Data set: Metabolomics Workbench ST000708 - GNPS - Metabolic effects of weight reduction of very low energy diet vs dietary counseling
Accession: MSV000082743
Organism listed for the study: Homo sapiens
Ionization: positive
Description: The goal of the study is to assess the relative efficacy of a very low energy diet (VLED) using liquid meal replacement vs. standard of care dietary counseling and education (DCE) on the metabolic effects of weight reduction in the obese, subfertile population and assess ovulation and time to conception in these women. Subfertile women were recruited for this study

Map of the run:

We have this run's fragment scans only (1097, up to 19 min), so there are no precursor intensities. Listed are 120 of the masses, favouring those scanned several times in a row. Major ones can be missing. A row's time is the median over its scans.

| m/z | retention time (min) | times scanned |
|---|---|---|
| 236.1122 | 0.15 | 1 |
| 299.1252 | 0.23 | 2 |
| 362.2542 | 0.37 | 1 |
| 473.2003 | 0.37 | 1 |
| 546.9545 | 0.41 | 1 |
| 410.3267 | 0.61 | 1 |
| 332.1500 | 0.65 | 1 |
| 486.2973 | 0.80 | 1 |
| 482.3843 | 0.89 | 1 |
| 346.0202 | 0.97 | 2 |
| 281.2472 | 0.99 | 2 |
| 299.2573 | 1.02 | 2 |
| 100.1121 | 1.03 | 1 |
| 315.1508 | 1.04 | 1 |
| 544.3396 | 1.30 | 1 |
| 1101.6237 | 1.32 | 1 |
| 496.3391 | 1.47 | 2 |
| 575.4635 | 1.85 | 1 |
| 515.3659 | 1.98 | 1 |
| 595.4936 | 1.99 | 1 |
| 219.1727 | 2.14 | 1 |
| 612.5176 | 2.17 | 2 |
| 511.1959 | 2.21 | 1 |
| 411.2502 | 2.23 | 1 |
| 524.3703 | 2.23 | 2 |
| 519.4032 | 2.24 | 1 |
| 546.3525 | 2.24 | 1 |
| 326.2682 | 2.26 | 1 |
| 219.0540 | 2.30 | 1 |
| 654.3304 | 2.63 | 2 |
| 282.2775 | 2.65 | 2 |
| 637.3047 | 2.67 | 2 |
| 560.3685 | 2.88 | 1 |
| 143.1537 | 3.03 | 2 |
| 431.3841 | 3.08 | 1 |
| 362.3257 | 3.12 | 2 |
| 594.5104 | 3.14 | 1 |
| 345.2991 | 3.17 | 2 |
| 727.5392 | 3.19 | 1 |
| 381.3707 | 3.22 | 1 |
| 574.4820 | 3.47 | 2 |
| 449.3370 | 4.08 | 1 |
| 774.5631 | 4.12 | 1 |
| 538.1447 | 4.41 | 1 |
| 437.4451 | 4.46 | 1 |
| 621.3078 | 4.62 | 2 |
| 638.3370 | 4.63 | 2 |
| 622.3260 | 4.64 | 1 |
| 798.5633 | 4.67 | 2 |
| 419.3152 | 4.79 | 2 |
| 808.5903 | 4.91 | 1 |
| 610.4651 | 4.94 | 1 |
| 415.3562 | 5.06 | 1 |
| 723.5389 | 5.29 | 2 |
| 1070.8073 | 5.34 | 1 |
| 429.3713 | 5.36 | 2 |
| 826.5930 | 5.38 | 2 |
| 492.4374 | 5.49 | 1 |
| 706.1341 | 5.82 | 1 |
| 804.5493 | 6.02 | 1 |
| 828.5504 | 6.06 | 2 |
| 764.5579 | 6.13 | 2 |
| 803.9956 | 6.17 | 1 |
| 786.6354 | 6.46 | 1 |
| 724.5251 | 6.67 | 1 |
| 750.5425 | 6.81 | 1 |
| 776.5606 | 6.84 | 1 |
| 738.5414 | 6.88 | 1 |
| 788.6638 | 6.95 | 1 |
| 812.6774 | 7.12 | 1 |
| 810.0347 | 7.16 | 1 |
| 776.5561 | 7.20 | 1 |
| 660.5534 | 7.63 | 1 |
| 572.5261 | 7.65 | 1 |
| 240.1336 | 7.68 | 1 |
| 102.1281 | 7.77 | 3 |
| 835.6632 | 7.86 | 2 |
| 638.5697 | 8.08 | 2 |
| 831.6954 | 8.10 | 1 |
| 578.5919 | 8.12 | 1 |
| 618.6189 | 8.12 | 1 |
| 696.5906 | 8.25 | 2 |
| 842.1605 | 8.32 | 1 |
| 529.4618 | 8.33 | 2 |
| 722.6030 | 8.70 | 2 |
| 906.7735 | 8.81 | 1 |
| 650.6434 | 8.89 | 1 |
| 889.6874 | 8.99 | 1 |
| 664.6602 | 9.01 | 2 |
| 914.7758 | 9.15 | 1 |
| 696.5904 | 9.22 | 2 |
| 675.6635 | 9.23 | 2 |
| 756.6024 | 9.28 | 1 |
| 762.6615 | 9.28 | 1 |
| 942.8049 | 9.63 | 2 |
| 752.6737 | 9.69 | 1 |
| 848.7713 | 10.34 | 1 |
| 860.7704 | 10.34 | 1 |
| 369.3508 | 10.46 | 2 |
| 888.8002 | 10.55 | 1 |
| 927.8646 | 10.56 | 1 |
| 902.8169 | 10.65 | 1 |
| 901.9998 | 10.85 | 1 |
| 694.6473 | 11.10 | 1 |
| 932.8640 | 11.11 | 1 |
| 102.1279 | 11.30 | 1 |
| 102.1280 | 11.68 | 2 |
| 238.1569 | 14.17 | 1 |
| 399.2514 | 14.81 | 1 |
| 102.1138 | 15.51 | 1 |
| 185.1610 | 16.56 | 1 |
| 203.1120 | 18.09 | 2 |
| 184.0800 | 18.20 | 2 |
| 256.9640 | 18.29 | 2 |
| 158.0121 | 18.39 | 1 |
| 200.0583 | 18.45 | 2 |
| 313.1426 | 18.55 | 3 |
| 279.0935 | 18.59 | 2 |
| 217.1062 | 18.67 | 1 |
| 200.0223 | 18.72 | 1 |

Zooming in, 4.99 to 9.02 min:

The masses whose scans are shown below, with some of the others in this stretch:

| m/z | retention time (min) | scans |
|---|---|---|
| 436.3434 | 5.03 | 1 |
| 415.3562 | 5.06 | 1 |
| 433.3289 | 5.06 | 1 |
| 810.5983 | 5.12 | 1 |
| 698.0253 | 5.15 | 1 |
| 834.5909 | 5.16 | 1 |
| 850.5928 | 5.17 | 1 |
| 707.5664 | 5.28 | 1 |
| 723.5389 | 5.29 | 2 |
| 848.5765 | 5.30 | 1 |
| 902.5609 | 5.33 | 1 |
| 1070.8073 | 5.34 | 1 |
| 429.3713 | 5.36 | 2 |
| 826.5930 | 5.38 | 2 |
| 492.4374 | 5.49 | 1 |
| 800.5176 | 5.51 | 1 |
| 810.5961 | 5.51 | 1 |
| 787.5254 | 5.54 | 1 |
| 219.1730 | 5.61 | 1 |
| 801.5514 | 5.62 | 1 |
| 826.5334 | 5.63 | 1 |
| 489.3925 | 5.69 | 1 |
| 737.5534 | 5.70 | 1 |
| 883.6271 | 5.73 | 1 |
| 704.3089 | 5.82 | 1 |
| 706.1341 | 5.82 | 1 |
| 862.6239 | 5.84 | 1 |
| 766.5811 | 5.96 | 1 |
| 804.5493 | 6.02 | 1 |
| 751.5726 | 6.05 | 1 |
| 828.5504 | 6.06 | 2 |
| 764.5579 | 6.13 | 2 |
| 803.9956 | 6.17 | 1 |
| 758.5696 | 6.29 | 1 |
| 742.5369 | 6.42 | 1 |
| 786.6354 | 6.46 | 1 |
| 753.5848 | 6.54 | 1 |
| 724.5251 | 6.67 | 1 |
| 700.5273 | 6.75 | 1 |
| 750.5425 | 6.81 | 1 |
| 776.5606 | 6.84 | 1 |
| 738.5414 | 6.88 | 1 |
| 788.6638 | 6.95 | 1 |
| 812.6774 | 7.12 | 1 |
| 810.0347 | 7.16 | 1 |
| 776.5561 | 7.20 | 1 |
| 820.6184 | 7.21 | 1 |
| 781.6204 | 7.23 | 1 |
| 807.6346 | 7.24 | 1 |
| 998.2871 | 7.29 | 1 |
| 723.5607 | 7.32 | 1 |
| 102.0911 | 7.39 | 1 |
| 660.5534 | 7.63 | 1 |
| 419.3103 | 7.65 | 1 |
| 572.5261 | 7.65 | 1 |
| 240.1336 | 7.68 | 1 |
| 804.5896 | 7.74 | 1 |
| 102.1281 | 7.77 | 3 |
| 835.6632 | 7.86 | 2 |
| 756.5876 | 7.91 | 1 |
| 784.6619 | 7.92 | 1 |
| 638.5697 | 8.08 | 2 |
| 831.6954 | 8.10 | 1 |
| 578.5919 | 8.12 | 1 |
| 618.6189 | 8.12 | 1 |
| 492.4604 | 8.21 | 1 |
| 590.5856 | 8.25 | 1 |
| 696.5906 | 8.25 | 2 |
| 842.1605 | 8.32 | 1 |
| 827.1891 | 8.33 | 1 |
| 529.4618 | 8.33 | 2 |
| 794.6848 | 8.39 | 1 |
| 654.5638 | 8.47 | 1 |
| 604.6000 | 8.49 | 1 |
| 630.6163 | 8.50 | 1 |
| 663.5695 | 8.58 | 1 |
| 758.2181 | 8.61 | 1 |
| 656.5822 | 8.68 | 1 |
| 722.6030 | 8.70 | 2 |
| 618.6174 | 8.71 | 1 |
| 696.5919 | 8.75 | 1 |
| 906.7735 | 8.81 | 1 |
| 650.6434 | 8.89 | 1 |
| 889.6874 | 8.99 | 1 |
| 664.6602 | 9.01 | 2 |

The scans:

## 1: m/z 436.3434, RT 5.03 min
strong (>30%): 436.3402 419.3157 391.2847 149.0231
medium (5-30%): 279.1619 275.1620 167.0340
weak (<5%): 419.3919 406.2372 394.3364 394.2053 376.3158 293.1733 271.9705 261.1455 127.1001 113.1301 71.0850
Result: Likely Diisononyl phthalate, CC(C)CCCCCCOC(=O)c1ccccc1C(=O)OCCCCCCC(C)C or a close isomer (C26H42O4, [M+NH4]+). Class: Benzene and substituted derivatives.
Peak assignments:
  71.0850 C5H11+
  149.0231 C8H5O3+
  167.0340 C8H7O4+
  293.1733 C17H25O4+
  391.2847 C24H39O4+ loss of C2H7N
  419.3157 C26H43O4+ loss of NH3
  436.3402 precursor

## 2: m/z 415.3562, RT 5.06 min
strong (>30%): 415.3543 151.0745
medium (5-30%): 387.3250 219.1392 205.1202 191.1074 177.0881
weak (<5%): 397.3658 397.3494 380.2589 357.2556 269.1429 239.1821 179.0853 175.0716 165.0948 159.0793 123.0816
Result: Composition C28H47O2+; not identified further. This scan alone may not settle the call.
Peak assignments:
  151.0745 C9H11O2+
  159.0793 C11H11O+
  191.1074 C12H15O2+
  387.3250 C26H43O2+ loss of C2H4
  415.3543 precursor
Candidates for C28H46O2 [M+H]+, with the chance of each:
  CC(C)=CCCC(C)CCCC(C)CCCC1(C)CCc2cc(O)c(C)c(C)c2O1 0.16
  CC(C)=CCCC(C)CCCC(C)CCCC1(C)CCc2c(C)c(O)cc(C)c2O1 0.09
  something else 0.75

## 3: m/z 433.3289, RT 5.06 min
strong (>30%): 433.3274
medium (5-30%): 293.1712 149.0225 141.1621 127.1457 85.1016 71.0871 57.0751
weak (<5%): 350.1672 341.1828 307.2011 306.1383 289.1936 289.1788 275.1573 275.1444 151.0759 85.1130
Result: Composition C27H45O4+; not identified further. This scan alone may not settle the call.

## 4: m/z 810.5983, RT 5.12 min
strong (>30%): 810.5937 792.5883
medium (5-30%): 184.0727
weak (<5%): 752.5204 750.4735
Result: Likely formula C46H84NO8P ([M+H]+, ion C46H85NO8P+). Class: Glycerophospholipids. This scan alone may not settle the call.
Peak assignments:
  184.0727 C5H15NO4P+
  752.5204 C42H75NO8P+ loss of C4H10
  792.5883 C46H83NO7P+ loss of H2O
  810.5937 precursor

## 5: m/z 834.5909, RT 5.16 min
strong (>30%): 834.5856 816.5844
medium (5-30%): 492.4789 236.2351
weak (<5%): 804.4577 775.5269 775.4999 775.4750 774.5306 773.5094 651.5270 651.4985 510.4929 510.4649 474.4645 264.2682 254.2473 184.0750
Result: A weak lead: Hex2Cer 32:1;O2, C44H83NO13, [M+H]+.
Peak assignments:
  184.0750 C12H10NO+
  264.2682 C18H34N+
  474.4645 C32H60NO+
  492.4789 C32H62NO2+
  651.4985 C35H71O10+
  816.5844 C44H82NO12+ loss of H2O
  834.5856 precursor

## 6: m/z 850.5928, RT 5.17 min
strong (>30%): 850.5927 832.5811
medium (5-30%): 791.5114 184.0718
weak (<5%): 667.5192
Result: A weak lead: PC 40:6;O, C48H84NO9P, [M+H]+.
Peak assignments:
  184.0718 C5H15NO4P+
  832.5811 C48H83NO8P+ loss of H2O
  850.5927 precursor

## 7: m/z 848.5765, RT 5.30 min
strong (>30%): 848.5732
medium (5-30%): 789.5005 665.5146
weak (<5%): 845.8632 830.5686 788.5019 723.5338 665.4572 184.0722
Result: Likely the lipid PC 38:4;O (C46H84NO9P, [M+Na]+).
Peak assignments:
  789.5005 C43H75NaO9P+ loss of C3H9N
  830.5686 C46H82NNaO8P+ loss of H2O
  848.5732 precursor

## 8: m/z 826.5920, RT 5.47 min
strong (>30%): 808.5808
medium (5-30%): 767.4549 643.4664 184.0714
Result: Appears at about the same time as scan 7, and together they fit one molecule, C46H84NO9P, as [M+Na]+ there and [M+H]+ here. A weak lead: PC 38:4;O, C46H84NO9P, [M+H]+. This scan alone may not settle the call.
Peak assignments:
  643.4664 C36H68O7P+
  808.5808 C46H83NO8P+ loss of H2O

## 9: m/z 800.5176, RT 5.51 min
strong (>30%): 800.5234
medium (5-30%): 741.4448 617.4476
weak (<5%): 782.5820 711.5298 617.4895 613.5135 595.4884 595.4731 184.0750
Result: A weak lead: PC 36:6, C44H76NO8P, [M+Na]+.
Peak assignments:
  184.0750 C12H10NO+
  595.4731 C39H63O4+
  741.4448 C41H67NaO8P+ loss of C3H9N
  800.5234 precursor

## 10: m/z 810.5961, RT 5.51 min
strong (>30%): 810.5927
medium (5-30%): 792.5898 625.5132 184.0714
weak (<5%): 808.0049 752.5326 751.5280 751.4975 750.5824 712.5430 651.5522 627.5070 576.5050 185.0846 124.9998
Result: Likely the lipid PC 38:4 (C46H84NO8P, [M+H]+). This scan alone may not settle the call.
Peak assignments:
  625.5132 C34H74O7P+
  627.5070 C37H72O5P+
  712.5430 C44H75NO4P+
  750.5824 C44H81NO6P+ loss of C2H4O2
  751.5280 C43H76O8P+ loss of C3H9N
  792.5898 C46H83NO7P+ loss of H2O
  810.5927 precursor

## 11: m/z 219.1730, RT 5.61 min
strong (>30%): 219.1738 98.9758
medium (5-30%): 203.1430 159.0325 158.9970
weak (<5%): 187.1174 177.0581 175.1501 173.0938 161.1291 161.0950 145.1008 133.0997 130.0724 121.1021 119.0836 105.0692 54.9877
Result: Tentative composition C15H23O+. This scan alone may not settle the call.

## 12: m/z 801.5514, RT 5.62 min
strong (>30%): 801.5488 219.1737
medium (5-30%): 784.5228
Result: Tentatively Irganox 3114, CC(C)(C)c1cc(Cn2c(=O)n(Cc3cc(C(C)(C)C)c(O)c(C(C)(C)C)c3)c(=O)n(Cc3cc(C(C)(C)C)c(O)c(C(C)(C)C)c3)c2=O)cc(C(C)(C)C)c1O (C48H69N3O6, [M+NH4]+). Class: Benzene and substituted derivatives.
Peak assignments:
  219.1737 C15H23O+
  784.5228 C48H70N3O6+ loss of NH3
  801.5488 precursor
Candidates for C48H69N3O6 [M+NH4]+, with the chance of each:
  Irganox 3114, CC(C)(C)c1cc(Cn2c(=O)n(Cc3cc(C(C)(C)C)c(O)c(C(C)(C)C)c3)c(=O)n(Cc3cc(C(C)(C)C)c(O)c(C(C)(C)C)c3)c2=O)cc(C(C)(C)C)c1O 0.65
  something else 0.35

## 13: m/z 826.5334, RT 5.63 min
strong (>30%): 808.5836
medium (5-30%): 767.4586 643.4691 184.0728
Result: Composition C46H78NNaO8P+; not identified further. This scan alone may not settle the call.

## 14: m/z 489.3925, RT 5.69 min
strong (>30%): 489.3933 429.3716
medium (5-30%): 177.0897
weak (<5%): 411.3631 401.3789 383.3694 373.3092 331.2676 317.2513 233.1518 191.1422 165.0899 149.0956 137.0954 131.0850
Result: Composition C31H53O4+; not identified further. This scan alone may not settle the call.
Peak assignments:
  131.0850 C10H11+
  137.0954 C9H13O+
  149.0956 C10H13O+
  165.0899 C10H13O2+
  177.0897 C11H13O2+
  191.1422 C13H19O+
  233.1518 C15H21O2+
  401.3789 C28H49O+ loss of C3H4O3
  429.3716 C29H49O2+ loss of C2H4O2
  489.3933 precursor

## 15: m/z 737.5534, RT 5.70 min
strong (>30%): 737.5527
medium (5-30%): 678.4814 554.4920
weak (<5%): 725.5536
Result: Tentative composition C40H79N2NaO6P+.
Peak assignments:
  678.4814 C37H70NNaO6P+ loss of C3H9N
  737.5527 precursor

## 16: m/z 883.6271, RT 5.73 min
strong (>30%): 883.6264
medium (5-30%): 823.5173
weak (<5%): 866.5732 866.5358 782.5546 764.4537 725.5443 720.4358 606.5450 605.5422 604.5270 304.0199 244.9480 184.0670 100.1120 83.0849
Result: By mass alone: 100.1120 C6H14N+, 83.0849 C6H11+.

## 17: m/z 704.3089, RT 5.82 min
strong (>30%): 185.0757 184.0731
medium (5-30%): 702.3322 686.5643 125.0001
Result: Not annotated.

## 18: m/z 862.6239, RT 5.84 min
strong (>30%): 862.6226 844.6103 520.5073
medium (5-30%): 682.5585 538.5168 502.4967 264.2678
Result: A weak lead: Hex2Cer 34:1;O2, C46H87NO13, [M+H]+.
Peak assignments:
  264.2678 C18H34N+
  502.4967 C34H64NO+
  520.5073 C34H66NO2+
  538.5168 C34H68NO3+
  682.5585 C40H76NO7+
  844.6103 C46H86NO12+ loss of H2O
  862.6226 precursor

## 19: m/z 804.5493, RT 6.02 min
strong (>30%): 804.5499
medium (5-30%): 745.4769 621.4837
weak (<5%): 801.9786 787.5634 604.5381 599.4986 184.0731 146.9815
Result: Likely formula C44H80NO8P ([M+Na]+, ion C44H80NNaO8P+). Class: Glycerophospholipids.
Peak assignments:
  146.9815 C2H5NaO4P+
  745.4769 C41H71NaO8P+ loss of C3H9N
  804.5499 precursor

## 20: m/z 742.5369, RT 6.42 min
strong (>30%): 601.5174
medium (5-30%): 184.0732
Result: Tentative composition C41H77NO8P+. Class: Glycerophospholipids.
Peak assignments:
  184.0732 C5H15NO4P+
  601.5174 C39H69O4+

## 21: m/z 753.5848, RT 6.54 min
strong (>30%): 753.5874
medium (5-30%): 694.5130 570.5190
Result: Tentative composition C41H83N2NaO6P+. Class: Sphingolipids.
Peak assignments:
  694.5130 C38H74NNaO6P+ loss of C3H9N
  753.5874 precursor

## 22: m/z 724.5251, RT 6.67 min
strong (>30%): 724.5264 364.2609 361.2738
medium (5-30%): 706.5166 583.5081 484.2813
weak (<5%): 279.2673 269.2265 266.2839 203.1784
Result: A weak lead: PE O-36:5, C41H74NO7P, [M+H]+.
Peak assignments:
  203.1784 C15H23+
  266.2839 C18H36N+
  269.2265 C20H29+
  279.2673 C19H35O+
  361.2738 C23H37O3+
  484.2813 C25H43NO6P+
  583.5081 C39H67O3+
  706.5166 C41H73NO6P+ loss of H2O
  724.5264 precursor

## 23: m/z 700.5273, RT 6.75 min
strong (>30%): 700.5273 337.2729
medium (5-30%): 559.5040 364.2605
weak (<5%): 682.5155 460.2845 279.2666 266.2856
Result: A weak lead: PE O-34:3, C39H74NO7P, [M+H]+.
Peak assignments:
  266.2856 C18H36N+
  279.2666 C19H35O+
  337.2729 C21H37O3+
  460.2845 C23H43NO6P+
  559.5040 C37H67O3+
  682.5155 C39H73NO6P+ loss of H2O
  700.5273 precursor

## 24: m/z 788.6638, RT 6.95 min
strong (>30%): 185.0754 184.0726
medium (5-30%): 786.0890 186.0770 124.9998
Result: Tentative composition C44H91N3O6P+. This ion alone may not settle the call.
Peak assignments:
  124.9998 C2H6O4P+

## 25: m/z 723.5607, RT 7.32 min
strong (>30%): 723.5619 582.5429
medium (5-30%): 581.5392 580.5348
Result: Mass differences fit C2H8NO4P to 582.5429. Tentative formulas, best first: C38H80N2O8P+, score 0.09.

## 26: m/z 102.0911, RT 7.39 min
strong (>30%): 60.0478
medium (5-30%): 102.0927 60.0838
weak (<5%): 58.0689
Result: Tentative composition C5H12NO+. Some main peaks are unassigned, so the spectrum may be mixed.

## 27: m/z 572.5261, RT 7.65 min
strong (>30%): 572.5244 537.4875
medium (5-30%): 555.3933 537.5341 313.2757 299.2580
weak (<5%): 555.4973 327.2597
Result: Tentative composition C34H70NO5+.
Peak assignments:
  299.2580 C18H35O3+
  313.2757 C22H35N+•
  537.4875 C34H65O4+ loss of H2O + NH3
  572.5244 precursor

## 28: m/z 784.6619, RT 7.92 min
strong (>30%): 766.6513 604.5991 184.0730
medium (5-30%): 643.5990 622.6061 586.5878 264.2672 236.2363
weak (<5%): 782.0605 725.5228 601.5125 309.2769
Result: Mass differences fit H2O to 766.6513, C6H12O6 to 604.5991.

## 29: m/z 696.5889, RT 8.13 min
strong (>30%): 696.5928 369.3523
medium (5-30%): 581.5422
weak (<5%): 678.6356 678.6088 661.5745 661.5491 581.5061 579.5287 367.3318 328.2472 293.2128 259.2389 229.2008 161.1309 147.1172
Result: Tentative composition C45H78NO4+.
Peak assignments:
  328.2472 C18H34NO4+
  369.3523 C27H45+
  581.5061 C43H65+
  661.5745 C45H75NO2+•
  696.5928 precursor

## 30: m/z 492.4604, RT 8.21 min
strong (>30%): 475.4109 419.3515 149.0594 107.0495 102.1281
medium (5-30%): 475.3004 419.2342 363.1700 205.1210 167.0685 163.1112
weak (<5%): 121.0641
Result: By mass alone: 107.0495 C7H7O+, 102.1281 C6H16N+.

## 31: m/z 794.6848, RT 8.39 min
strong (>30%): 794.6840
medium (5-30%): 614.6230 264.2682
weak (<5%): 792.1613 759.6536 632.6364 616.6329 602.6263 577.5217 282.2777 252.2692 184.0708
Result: Tentative composition C48H92NO7+.
Peak assignments:
  252.2692 C17H34N+
  264.2682 C18H34N+
  282.2777 C18H36NO+
  577.5217 C37H69O4+
  602.6263 C41H80NO+
  614.6230 C42H80NO+
  632.6364 C42H82NO2+
  759.6536 C48H87O6+ loss of H2O + NH3
  794.6840 precursor

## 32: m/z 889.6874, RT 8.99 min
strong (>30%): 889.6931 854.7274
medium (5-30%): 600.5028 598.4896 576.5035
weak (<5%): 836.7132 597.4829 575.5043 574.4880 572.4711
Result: Composition C55H94NaO7+; not identified further. This ion alone may not settle the call. Some main peaks are unassigned, so the spectrum may be mixed.

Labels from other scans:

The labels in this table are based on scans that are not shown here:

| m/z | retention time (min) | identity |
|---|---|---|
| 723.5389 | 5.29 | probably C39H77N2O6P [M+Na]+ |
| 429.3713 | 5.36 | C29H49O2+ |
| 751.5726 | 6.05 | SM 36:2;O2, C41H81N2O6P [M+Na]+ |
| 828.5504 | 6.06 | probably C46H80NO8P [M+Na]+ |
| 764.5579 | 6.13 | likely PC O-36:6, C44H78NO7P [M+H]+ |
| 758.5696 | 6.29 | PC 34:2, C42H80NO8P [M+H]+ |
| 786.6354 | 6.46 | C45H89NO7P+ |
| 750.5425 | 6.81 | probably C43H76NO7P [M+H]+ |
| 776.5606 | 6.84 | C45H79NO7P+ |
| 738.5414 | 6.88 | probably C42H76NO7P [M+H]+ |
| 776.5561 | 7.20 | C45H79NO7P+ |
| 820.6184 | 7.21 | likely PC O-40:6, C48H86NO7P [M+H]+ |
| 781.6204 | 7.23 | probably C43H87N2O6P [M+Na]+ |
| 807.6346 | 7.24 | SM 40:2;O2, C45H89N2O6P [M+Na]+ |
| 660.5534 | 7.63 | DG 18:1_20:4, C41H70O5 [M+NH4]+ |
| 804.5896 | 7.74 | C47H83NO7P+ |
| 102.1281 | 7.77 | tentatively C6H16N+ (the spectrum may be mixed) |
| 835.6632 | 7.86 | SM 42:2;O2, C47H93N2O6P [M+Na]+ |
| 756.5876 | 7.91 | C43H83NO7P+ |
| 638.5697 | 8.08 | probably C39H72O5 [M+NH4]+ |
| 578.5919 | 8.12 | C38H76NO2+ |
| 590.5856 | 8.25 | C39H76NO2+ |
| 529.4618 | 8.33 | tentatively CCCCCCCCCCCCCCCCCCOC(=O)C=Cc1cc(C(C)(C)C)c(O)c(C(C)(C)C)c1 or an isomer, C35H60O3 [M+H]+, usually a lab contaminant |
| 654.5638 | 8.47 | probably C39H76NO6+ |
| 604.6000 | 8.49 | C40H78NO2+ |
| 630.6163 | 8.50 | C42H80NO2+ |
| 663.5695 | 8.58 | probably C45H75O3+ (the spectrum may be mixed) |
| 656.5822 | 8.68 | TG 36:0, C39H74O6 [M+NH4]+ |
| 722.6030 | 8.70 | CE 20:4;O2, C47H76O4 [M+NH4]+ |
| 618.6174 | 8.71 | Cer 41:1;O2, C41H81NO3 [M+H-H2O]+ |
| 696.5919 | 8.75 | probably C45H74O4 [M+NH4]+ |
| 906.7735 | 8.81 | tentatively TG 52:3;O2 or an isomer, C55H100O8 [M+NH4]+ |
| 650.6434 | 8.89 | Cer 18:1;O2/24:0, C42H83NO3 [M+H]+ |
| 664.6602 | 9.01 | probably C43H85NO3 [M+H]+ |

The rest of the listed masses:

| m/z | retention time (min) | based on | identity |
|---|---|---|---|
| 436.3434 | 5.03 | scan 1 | likely Diisononyl phthalate or an isomer, C26H42O4 [M+NH4]+, usually a lab contaminant |
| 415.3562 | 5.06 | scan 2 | probably C28H47O2+ |
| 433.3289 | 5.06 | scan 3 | probably C27H45O4+ |
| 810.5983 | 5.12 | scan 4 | probably C46H84NO8P [M+H]+ |
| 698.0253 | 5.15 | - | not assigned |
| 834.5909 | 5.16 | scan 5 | tentatively Hex2Cer 32:1;O2, C44H83NO13 [M+H]+ |
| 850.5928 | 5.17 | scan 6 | tentatively PC 40:6;O, C48H84NO9P [M+H]+ |
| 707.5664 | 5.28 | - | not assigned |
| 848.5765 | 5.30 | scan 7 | likely PC 38:4;O, C46H84NO9P [M+Na]+ |
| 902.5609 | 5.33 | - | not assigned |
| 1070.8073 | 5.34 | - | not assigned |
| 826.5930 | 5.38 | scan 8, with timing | probably [M+H]+ of the molecule that gives 848.5765 (likely PC 38:4;O) |
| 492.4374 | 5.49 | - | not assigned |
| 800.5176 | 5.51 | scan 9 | tentatively PC 36:6, C44H76NO8P [M+Na]+ |
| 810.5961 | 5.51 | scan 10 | likely PC 38:4, C46H84NO8P [M+H]+ |
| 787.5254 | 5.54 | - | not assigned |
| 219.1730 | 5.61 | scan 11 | tentatively C15H23O+ |
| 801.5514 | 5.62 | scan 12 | tentatively Irganox 3114, C48H69N3O6 [M+NH4]+, usually a lab contaminant |
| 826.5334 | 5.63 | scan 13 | probably C46H78NNaO8P+ |
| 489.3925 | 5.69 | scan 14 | probably C31H53O4+ |
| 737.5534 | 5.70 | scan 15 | tentatively C40H79N2NaO6P+ |
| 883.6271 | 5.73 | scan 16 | not assigned |
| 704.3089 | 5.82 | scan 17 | not assigned |
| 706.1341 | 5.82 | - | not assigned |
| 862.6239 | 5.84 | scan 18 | tentatively Hex2Cer 34:1;O2, C46H87NO13 [M+H]+ |
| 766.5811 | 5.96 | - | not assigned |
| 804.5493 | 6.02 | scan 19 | probably C44H80NO8P [M+Na]+ |
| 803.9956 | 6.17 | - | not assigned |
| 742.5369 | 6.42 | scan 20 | tentatively C41H77NO8P+ |
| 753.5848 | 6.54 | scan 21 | tentatively C41H83N2NaO6P+ |
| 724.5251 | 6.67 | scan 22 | tentatively PE O-36:5, C41H74NO7P [M+H]+ |
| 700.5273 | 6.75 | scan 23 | tentatively PE O-34:3, C39H74NO7P [M+H]+ |
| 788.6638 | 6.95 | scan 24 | tentatively C44H91N3O6P+ |
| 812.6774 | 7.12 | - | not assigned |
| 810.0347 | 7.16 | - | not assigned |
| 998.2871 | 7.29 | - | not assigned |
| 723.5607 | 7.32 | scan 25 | not assigned |
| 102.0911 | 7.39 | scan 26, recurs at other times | tentatively C5H12NO+ (the spectrum may be mixed) (perhaps background, or a peak's tail) |
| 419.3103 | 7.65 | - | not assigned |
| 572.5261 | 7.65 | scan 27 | tentatively C34H70NO5+ |
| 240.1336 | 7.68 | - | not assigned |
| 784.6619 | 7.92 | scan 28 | not assigned |
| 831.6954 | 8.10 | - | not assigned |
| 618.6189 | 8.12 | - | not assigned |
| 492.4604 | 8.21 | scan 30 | not assigned |
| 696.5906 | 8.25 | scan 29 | tentatively C45H78NO4+ |
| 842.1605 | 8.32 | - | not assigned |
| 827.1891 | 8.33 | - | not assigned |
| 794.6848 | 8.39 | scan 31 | tentatively C48H92NO7+ |
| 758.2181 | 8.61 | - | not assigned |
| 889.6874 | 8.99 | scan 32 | probably C55H94NaO7+ (the spectrum may be mixed) |

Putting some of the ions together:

- At 5.30 min, 2 masses probably come from one molecule, likely PC 38:4;O (C46H84NO9P): 848.5765 [M+Na]+ and 826.5930 [M+H]+.